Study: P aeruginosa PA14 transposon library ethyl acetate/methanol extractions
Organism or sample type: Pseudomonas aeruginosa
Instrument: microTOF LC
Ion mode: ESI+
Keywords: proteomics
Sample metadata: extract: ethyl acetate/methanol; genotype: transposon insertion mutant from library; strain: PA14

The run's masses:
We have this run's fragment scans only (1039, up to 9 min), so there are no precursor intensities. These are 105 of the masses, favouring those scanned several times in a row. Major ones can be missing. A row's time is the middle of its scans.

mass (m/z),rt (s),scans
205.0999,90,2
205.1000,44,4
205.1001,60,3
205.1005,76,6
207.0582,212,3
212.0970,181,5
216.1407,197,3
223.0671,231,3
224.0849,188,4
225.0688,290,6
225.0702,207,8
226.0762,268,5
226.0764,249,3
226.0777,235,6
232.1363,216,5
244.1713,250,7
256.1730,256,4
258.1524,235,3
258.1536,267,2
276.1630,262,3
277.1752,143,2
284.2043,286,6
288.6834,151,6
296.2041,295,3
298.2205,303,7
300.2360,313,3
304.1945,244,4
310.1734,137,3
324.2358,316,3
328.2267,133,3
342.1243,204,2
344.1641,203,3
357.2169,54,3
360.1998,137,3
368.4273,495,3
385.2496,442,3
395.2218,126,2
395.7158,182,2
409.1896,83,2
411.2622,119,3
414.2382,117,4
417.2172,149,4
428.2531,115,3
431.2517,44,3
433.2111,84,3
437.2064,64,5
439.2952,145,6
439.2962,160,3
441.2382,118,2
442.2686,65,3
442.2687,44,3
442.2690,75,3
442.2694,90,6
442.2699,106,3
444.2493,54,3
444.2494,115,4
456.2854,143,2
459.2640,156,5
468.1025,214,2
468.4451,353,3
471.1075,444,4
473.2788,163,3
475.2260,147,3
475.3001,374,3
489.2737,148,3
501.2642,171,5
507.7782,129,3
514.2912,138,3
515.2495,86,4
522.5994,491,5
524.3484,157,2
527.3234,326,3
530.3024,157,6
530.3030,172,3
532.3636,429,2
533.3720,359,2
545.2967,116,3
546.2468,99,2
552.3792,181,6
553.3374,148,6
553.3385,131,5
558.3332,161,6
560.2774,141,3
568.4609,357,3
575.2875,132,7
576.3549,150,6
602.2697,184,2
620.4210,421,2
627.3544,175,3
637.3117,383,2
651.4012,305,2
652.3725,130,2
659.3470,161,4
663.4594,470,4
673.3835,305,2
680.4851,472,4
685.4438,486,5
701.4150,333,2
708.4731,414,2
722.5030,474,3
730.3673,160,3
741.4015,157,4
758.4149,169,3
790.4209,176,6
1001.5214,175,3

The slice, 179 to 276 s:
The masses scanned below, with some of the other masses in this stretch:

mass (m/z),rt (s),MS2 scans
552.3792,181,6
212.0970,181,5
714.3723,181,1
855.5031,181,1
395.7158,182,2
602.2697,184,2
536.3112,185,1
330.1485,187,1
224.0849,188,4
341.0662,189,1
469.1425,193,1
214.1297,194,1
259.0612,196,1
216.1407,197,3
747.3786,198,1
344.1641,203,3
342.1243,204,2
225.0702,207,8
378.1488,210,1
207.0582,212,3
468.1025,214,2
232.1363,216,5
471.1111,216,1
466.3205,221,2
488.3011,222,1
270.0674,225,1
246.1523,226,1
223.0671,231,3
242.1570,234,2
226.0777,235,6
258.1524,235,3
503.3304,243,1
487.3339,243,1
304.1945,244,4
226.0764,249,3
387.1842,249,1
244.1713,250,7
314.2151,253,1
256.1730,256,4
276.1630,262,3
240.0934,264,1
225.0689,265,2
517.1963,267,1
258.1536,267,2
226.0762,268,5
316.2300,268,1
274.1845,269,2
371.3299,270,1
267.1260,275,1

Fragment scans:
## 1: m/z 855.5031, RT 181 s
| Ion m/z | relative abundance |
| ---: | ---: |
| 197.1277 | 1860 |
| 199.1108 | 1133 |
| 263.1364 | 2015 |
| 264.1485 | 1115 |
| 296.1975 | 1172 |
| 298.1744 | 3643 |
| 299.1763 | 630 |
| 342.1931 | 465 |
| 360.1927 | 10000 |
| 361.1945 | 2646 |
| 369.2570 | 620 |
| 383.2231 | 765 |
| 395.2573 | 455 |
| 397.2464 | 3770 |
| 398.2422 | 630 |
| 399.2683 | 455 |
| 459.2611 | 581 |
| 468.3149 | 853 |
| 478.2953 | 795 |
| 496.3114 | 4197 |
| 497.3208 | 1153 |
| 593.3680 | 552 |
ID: Tentatively CC(C)C(NC(=O)C(NC(=O)C1CCCN1C(=O)C(N)C(C)O)C(C)C)C(=O)NC(C(=O)N1CCCC1C(=O)N1CCCC1C(=O)NC(Cc1ccccc1)C(=O)O)C(C)C or a related isomer (C43H66N8O10, [M+H]+). Confidence 0.57.
Peaks: m/z 199.1108 C14H15O+

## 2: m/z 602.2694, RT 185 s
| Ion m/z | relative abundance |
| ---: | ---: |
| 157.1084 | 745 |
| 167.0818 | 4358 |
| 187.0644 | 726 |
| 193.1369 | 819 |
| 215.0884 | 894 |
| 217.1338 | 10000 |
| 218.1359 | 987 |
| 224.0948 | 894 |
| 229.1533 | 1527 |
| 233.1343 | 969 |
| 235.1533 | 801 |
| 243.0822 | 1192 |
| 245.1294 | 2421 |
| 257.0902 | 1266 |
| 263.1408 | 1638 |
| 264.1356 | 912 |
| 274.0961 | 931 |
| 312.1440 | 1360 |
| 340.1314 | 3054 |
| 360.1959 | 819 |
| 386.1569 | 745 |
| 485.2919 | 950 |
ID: Likely formula C29H39N5O7S ([M+H]+, ion C29H40N5O7S+). A better scan would help confirm this. Confidence 0.93.
Candidates for C29H39N5O7S [M+H]+, with the chance of each: CSCCC(NC(=O)C1CCC(=O)N1)C(=O)N1CCCC1C(=O)NC(Cc1ccccc1)C(=O)N1CCCC1C(=O)O (in silico): 20% | not listed: 80%
Peaks: m/z 157.1084 C6H13N4O+ | m/z 167.0818 C8H11N2O2+ | m/z 187.0644 C6H11N4OS+ | m/z 193.1369 C8H21N2OS+ | m/z 217.1338 C13H17N2O+ | m/z 229.1533 C11H21N2O3+

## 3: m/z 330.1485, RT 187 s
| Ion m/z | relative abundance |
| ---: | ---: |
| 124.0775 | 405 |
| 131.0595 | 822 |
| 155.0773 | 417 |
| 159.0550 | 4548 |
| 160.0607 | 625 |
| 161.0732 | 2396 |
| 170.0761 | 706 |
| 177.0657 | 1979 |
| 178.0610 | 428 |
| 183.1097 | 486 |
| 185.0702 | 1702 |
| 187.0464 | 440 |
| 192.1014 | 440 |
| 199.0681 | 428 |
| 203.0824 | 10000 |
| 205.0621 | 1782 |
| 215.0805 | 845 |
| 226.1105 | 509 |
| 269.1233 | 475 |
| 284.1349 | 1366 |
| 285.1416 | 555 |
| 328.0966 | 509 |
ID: Likely formula C17H19N3O4 ([M+H]+, ion C17H20N3O4+). Confidence 0.89.
Peaks: m/z 124.0775 C7H10NO+ | m/z 131.0595 C8H7N2+ (C9H13NO4 lost) | m/z 159.0550 C9H7N2O+ (C8H13NO3 lost) | m/z 177.0657 C9H9N2O2+ (C8H11NO2 lost) | m/z 178.0610 C8H8N3O2+ (C9H12O2 lost) | m/z 185.0702 C11H9N2O+ (C6H11NO3 lost) | m/z 192.1014 C11H14NO2+ (C6H6N2O2 lost) | m/z 203.0824 C11H11N2O2+ (C6H9NO2 lost) | m/z 205.0621 C10H9N2O3+ (C7H11NO lost) | m/z 215.0805 C12H11N2O2+ (C5H9NO2 lost)

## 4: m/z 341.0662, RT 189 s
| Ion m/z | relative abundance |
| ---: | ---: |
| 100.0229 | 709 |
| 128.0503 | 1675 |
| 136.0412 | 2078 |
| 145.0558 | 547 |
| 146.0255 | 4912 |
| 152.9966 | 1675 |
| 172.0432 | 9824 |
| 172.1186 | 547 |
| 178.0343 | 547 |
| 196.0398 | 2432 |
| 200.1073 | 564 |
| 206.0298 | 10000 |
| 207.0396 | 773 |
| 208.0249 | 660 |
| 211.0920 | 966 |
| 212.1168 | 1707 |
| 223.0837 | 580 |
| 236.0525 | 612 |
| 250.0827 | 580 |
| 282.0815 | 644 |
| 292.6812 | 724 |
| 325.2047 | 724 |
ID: Tentative composition C14H17N2O4S2+. The call may need more than this one scan. Confidence 0.57.
Peaks: m/z 100.0229 C4H6NS+ | m/z 128.0503 C9H6N+ | m/z 152.9966 C2H5N2O4S+ (C12H12S lost) | m/z 172.0432 C7H10NO2S+ (C7H7NO2S lost) | m/z 178.0343 C6H12NOS2+ (C8H5NO3 lost) | m/z 200.1073 C13H14NO+ (CH3NO3S2 lost) | m/z 206.0298 C7H12NO2S2+ (C7H5NO2 lost) | m/z 207.0396 C9H7N2O4+ (C5H10S2 lost) | m/z 208.0249 C10H10NS2+ (C4H7NO4 lost) | m/z 211.0920 C10H15N2OS+ (C4H2O3S lost) | m/z 282.0815 C13H16NO4S+ (CHNS lost)

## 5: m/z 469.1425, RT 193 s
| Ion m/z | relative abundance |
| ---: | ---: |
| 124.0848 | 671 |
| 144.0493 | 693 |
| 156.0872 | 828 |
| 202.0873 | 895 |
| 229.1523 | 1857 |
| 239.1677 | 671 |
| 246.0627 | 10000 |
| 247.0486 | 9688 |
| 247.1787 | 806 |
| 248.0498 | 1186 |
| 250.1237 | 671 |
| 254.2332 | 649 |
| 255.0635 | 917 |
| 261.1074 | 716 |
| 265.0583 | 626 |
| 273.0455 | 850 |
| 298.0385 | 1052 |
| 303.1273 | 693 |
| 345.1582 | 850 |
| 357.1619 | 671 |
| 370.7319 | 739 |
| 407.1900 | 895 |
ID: [2M+Na]+ of C13H9N3O; best candidate, uncertain: phenazine-1-carboxamide, NC(=O)c1cccc2nc3ccccc3nc12. This ion alone may not settle the call. Confidence 0.61.
Peaks: m/z 202.0873 C12H12NO2+ | m/z 246.0627 C13H9N3NaO+ | m/z 303.1273 C18H15N4O+ (C8H3N2NaO lost)

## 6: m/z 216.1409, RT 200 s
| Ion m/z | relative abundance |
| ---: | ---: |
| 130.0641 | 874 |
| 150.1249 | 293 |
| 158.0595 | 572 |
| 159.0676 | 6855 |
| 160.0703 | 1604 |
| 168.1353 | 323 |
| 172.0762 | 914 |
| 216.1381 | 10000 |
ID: [M+H]+ of C14H17NO; best candidate, uncertain: Pseudane V, CCCCCc1cc(=O)c2ccccc2[nH]1. Confidence 0.54.
Candidates for C14H17NO [M+H]+, with the chance of each: Pseudane V, CCCCCc1cc(=O)c2ccccc2[nH]1: 54% | 2-isopentylquinoline-4-one, CC(C)CCc1cc(=O)c2ccccc2[nH]1: 10% | not listed: 36%
Peaks: m/z 130.0641 C9H8N+ (C5H10O lost) | m/z 158.0595 C10H8NO+ (C4H10 lost) | m/z 172.0762 C11H10NO+ (C3H8 lost) | m/z 216.1381 precursor

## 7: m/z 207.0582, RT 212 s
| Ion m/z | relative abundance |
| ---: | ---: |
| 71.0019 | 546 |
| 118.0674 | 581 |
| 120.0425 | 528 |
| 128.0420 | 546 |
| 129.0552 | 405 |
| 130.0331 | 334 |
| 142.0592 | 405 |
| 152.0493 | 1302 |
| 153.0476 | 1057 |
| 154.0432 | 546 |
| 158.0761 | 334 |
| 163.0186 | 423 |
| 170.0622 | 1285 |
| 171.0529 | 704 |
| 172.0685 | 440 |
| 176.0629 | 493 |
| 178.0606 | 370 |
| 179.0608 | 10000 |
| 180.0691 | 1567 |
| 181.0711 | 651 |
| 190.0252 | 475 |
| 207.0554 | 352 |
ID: Tentatively phenazine-1-carboxylic acid, O=C(O)c1cccc2nc3ccccc3nc12 or a related isomer (C13H8N2O2, [M+H-H2O]+). A better scan would help confirm this. Confidence 0.52.
Candidates for C13H8N2O2 [M+H-H2O]+, with the chance of each: phenazine-1-carboxylic acid, O=C(O)c1cccc2nc3ccccc3nc12: 42% | phenazin-1-yl formate, O=COc1cccc2nc3ccccc3nc12: 6% | not listed: 52%
Peaks: m/z 152.0493 C11H6N+ (C2HNO lost) | m/z 179.0608 C12H7N2+ (CO lost) | m/z 207.0554 precursor

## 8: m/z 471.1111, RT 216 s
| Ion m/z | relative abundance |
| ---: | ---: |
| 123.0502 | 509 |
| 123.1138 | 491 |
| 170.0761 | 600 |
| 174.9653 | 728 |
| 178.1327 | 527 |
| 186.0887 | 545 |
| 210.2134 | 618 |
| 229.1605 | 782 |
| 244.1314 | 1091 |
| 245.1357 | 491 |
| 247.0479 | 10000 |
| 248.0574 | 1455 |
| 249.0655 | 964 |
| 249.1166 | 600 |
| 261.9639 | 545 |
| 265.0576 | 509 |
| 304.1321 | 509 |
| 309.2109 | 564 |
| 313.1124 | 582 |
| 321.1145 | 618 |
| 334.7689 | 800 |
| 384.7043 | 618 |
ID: Appears at about the same time as scan 7, and together they fit one molecule, C13H8N2O2, as [M+H-H2O]+ there and [2M+Na]+ here. That would make the ion C26H16N4NaO4+.

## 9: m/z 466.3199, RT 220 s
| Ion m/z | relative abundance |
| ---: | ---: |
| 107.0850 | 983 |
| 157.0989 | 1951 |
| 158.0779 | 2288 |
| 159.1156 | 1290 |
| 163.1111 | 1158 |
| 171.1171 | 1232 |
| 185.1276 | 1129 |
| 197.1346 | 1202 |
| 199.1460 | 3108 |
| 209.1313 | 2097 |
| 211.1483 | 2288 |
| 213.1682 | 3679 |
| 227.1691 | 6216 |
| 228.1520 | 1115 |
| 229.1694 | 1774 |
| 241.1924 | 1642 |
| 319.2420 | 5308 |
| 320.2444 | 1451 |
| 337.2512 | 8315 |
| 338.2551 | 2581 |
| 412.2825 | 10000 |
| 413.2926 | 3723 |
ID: [M+H]+ of C26H43NO6; best candidate, uncertain: glycocholic acid, CC(CCC(=O)NCC(=O)O)C1CCC2C3C(O)CC4CC(O)CCC4(C)C3CC(O)C12C. Confidence 0.54. Class: Steroids and steroid derivatives.
Candidates for C26H43NO6 [M+H]+, with the chance of each: glycocholic acid, CC(CCC(=O)NCC(=O)O)C1CCC2C3C(O)CC4CC(O)CCC4(C)C3CC(O)C12C: 54% | CC(CCC(=O)NCC(=O)O)C1CCC2C3(O)CCC4CC(O)CCC4(C)C3CC(O)C12C: 6% | not listed: 40%
Peaks: m/z 107.0850 C8H11+ | m/z 159.1156 C12H15+ | m/z 163.1111 C11H15O+ | m/z 171.1171 C13H15+ | m/z 197.1346 C15H17+ | m/z 199.1460 C15H19+ | m/z 209.1313 C16H17+ | m/z 211.1483 C16H19+ | m/z 241.1924 C18H25+ | m/z 319.2420 C24H31+ | m/z 337.2512 C24H33O+ | m/z 412.2825 C26H38NO3+ (3 H2O lost)

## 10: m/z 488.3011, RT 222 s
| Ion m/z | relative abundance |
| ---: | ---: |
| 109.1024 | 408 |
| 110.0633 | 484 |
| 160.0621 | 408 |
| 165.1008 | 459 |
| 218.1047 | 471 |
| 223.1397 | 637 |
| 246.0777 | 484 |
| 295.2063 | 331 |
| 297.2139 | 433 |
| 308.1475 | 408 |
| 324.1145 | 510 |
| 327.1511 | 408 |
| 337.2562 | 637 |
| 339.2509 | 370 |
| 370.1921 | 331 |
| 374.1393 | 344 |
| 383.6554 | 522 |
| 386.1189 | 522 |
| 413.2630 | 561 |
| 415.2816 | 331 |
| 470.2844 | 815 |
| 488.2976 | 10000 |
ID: Elutes with scan 9, and the two masses fit one molecule, C26H43NO6, as [M+H]+ there and [M+Na]+ here. That would make the ion C26H43NNaO6+.
Peaks: m/z 109.1024 C8H13+ | m/z 160.0621 C6H10NO4+ | m/z 218.1047 C9H16NO5+ | m/z 246.0777 C13H12NO4+ | m/z 295.2063 C19H28NaO+ (C7H15NO5 lost) | m/z 413.2630 C24H38NaO4+ (C2H5NO2 lost) | m/z 470.2844 C26H41NNaO5+ (H2O lost) | m/z 488.2976 precursor

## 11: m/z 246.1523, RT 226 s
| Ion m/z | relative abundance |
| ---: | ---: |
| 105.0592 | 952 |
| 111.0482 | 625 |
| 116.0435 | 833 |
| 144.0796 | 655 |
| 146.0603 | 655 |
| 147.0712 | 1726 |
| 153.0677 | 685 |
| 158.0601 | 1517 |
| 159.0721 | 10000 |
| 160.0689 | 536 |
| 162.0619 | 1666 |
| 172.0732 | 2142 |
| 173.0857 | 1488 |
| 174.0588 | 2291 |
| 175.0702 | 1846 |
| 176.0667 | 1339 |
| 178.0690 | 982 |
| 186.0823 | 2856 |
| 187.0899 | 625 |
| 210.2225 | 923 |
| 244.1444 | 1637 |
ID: Tentative composition C15H20NO2+. A better scan would help confirm this. Some main peaks are unassigned, so the spectrum may be mixed.

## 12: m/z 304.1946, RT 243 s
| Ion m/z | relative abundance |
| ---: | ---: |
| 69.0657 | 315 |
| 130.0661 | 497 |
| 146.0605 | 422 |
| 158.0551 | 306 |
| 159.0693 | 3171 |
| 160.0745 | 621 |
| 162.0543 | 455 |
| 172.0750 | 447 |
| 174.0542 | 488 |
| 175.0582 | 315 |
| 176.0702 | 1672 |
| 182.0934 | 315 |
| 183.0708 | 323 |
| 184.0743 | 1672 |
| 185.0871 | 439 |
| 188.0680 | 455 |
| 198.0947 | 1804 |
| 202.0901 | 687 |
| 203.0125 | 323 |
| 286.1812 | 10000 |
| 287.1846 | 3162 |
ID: Tentative composition C18H26NO3+. Confidence 0.61.
Peaks: m/z 130.0661 C9H8N+ (C9H18O3 lost) | m/z 146.0605 C9H8NO+ (C9H18O2 lost) | m/z 162.0543 C9H8NO2+ (C9H18O lost) | m/z 172.0750 C11H10NO+ (C7H16O2 lost) | m/z 174.0542 C10H8NO2+ (C8H18O lost) | m/z 176.0702 C10H10NO2+ (C8H16O lost) | m/z 286.1812 C18H24NO2+ (H2O lost)

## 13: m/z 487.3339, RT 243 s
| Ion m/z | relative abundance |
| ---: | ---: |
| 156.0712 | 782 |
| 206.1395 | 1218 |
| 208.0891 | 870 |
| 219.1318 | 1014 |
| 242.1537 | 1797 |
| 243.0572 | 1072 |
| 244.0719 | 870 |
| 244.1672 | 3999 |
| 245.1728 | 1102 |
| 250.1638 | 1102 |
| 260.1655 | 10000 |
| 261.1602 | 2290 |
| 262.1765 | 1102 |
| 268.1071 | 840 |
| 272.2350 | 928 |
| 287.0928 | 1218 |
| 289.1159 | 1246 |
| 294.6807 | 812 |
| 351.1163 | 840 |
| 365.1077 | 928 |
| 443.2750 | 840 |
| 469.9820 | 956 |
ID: The ion is C32H43N2O2+. A better scan would help confirm this. Confidence 0.92.
Candidates for C16H21NO [2M+H]+, with the chance of each: 3-Hydroxymorphinan, Oc1ccc2c(c1)C13CCCCC1C(C2)NCC3: 26% | HHQ, CCCCCCCc1cc(=O)c2ccccc2[nH]1: 8% | 2-hexyl-1-methylquinolin-4-one, CCCCCCc1cc(=O)c2ccccc2n1C: 8% | CN1CC23CCCCC2C1Cc1ccc(O)cc13: 5% | not listed: 53%
Peaks: m/z 242.1537 C16H20NO+ | m/z 244.1672 C16H22NO+ | m/z 260.1655 C16H22NO2+ | m/z 261.1602 C15H21N2O2+ | m/z 272.2350 C19H30N+

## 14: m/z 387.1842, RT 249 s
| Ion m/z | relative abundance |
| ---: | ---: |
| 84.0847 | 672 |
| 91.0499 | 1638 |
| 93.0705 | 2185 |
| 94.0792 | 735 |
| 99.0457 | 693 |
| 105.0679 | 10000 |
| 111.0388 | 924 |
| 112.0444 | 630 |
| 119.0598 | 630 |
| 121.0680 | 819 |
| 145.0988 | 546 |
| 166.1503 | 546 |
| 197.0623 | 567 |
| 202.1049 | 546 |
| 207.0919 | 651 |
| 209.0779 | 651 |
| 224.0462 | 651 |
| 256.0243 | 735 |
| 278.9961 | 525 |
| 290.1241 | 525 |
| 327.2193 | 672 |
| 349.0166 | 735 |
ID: Tentative composition C22H27O6+. A better scan would help confirm this. Some main peaks are unassigned, so the spectrum may be mixed.

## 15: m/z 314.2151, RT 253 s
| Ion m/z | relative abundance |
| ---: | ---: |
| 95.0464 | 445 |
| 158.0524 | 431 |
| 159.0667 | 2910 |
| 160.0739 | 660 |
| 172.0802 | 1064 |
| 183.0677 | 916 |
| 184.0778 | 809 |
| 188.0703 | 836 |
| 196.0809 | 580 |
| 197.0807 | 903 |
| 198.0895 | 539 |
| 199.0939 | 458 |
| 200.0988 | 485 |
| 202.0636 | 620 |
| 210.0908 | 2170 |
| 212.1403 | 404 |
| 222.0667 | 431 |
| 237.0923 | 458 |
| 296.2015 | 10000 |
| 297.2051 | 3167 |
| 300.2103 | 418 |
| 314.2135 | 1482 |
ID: Tentative composition C20H28NO2+. A better scan would help confirm this. Confidence 0.84.
Candidates for C20H27NO2 [M+H]+, with the chance of each: 1-hydroxy-2-[(Z)-undec-4-enyl]quinolin-4-one, CCCCCCC=CCCCc1cc(=O)c2ccccc2n1O: 5% | 1-methoxy-3-methyl-2-[(E)-non-2-enyl]quinolin-4-one, CCCCCCC=CCc1c(C)c(=O)c2ccccc2n1OC: 5% | 2-((Z)-undec-4'-enyl)-4-hydroxyquinoline N-oxide, CCCCCCC=CCCCc1cc(O)c2ccccc2[n+]1[O-]: 4% | not listed: 86%
Peaks: m/z 160.0739 C10H10NO+ (C10H18O lost) | m/z 184.0778 C12H10NO+ (C8H18O lost) | m/z 188.0703 C11H10NO2+ (C9H18 lost) | m/z 198.0895 C13H12NO+ (C7H16O lost) | m/z 296.2015 C20H26NO+ (H2O lost) | m/z 314.2135 precursor

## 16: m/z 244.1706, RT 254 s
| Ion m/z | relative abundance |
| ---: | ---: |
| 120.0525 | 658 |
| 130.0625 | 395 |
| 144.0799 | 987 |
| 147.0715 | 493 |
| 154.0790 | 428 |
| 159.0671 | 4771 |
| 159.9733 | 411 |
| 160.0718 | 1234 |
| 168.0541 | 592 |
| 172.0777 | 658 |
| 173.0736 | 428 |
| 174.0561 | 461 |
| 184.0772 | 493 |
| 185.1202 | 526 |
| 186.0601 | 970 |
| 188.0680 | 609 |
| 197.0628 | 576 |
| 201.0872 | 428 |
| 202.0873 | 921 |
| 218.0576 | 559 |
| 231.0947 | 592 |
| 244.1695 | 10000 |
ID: Likely formula C16H21NO ([M+H]+, ion C16H22NO+).

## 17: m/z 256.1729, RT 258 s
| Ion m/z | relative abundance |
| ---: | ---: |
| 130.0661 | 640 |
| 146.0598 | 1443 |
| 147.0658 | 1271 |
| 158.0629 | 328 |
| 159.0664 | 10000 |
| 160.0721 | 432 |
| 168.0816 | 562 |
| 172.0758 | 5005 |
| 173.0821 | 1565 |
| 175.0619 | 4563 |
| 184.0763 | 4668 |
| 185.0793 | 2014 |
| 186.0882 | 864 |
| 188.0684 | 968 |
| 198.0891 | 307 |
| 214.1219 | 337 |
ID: Reads as calcium adduct ion (CaC13H28O2+). Confidence 0.65.

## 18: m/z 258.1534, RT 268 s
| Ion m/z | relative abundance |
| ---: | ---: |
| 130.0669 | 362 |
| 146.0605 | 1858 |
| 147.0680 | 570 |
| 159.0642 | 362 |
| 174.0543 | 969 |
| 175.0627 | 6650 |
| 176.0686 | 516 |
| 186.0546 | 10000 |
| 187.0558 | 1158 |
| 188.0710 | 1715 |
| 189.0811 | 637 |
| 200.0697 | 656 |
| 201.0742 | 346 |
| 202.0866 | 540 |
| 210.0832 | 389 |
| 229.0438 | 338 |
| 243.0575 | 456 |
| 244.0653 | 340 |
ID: Reads as calcium adduct ion (CaC13H25NNa+). Confidence 0.64.

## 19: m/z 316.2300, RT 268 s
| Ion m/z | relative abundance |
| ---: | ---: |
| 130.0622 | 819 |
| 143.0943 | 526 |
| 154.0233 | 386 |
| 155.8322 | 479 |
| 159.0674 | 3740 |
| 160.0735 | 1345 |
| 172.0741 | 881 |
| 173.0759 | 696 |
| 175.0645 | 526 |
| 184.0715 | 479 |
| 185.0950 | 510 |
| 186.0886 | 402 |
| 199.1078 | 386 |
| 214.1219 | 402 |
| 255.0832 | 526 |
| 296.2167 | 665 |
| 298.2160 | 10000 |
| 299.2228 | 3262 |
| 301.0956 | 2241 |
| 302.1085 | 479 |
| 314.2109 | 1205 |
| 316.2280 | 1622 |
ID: Likely formula C20H29NO2 ([M+H]+, ion C20H30NO2+). Confidence 0.85.
Peaks: m/z 172.0741 C11H10NO+ (C9H20O lost) | m/z 185.0950 C13H13O+ (C7H17NO lost) | m/z 214.1219 C14H16NO+ (C6H14O lost) | m/z 298.2160 C20H28NO+ (H2O lost) | m/z 316.2280 precursor

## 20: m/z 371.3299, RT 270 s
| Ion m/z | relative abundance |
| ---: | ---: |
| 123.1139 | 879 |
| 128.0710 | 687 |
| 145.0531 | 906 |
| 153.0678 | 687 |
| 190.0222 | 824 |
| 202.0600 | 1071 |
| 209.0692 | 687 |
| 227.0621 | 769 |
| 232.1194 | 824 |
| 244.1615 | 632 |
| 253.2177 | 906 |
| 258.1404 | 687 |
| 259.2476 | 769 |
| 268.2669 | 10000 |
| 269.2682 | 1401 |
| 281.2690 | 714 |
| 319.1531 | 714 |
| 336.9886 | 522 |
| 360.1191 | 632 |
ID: Tentative composition C21H43N2O3+. A better scan would help confirm this. Some main peaks are unassigned, so the spectrum may be mixed.

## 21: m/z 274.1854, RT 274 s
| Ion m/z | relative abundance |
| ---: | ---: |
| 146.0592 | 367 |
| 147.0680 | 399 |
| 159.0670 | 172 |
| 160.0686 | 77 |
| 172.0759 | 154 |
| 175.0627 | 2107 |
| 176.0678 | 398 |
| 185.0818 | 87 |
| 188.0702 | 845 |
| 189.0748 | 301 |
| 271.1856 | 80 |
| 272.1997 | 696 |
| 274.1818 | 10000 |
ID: Reads as calcium adduct ion (CaC16H28N+). Confidence 0.60.

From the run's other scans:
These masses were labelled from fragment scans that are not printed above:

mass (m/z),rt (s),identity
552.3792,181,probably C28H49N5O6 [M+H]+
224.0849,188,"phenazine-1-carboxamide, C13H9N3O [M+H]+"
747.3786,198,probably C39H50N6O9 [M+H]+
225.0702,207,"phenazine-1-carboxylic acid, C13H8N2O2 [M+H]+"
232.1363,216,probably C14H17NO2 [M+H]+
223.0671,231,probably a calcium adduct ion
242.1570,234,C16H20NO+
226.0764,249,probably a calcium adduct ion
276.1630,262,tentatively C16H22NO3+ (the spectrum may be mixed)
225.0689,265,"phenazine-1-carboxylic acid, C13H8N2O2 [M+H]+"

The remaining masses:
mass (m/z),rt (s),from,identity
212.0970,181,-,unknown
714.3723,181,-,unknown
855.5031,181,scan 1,"tentatively CC(C)C(NC(=O)C(NC(=O)C1CCCN1C(=O)C(N)C(C)O)C(C)C)C(=O)NC(C(=O)N1CCCC1C(=O)N1CCCC1C(=O)NC(Cc1ccccc1)C(=O)O)C(C)C or an isomer, C43H66N8O10 [M+H]+"
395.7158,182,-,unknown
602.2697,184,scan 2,probably C29H39N5O7S [M+H]+
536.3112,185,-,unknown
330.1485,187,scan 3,probably C17H19N3O4 [M+H]+
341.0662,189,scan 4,tentatively C14H17N2O4S2+
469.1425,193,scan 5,"tentatively phenazine-1-carboxamide, C13H9N3O [2M+Na]+"
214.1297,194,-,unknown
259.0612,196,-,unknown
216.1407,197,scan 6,"tentatively Pseudane V, C14H17NO [M+H]+"
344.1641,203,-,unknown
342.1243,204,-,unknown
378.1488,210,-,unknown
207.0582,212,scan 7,"tentatively phenazine-1-carboxylic acid or an isomer, C13H8N2O2 [M+H-H2O]+"
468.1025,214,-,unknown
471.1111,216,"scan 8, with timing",probably [2M+Na]+ of the molecule that gives 207.0582 (tentatively phenazine-1-carboxylic acid or an isomer)
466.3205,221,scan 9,"tentatively glycocholic acid, C26H43NO6 [M+H]+"
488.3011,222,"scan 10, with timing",probably [M+Na]+ of the molecule that gives 466.3205 (tentatively glycocholic acid)
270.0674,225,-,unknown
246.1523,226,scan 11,tentatively C15H20NO2+ (the spectrum may be mixed)
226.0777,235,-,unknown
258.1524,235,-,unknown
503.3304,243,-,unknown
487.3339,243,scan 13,probably C32H43N2O2+
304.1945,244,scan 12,tentatively C18H26NO3+
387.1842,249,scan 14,tentatively C22H27O6+ (the spectrum may be mixed)
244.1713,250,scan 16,probably C16H21NO [M+H]+
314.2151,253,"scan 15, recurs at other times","tentatively C20H28NO2+ (perhaps background, or a peak's tail)"
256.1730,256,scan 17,probably a calcium adduct ion
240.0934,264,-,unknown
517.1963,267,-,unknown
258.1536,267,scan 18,probably a calcium adduct ion
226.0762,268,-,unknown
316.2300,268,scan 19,probably C20H29NO2 [M+H]+
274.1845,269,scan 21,probably a calcium adduct ion
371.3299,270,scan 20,tentatively C21H43N2O3+ (the spectrum may be mixed)
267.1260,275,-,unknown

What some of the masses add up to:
- At 212 s, 2 masses probably come from one molecule, tentatively phenazine-1-carboxylic acid or an isomer (C13H8N2O2): 207.0582 [M+H-H2O]+ and 471.1111 [2M+Na]+.
- At 221 s, 2 masses probably come from one molecule, tentatively glycocholic acid (C26H43NO6): 466.3205 [M+H]+ and 488.3011 [M+Na]+.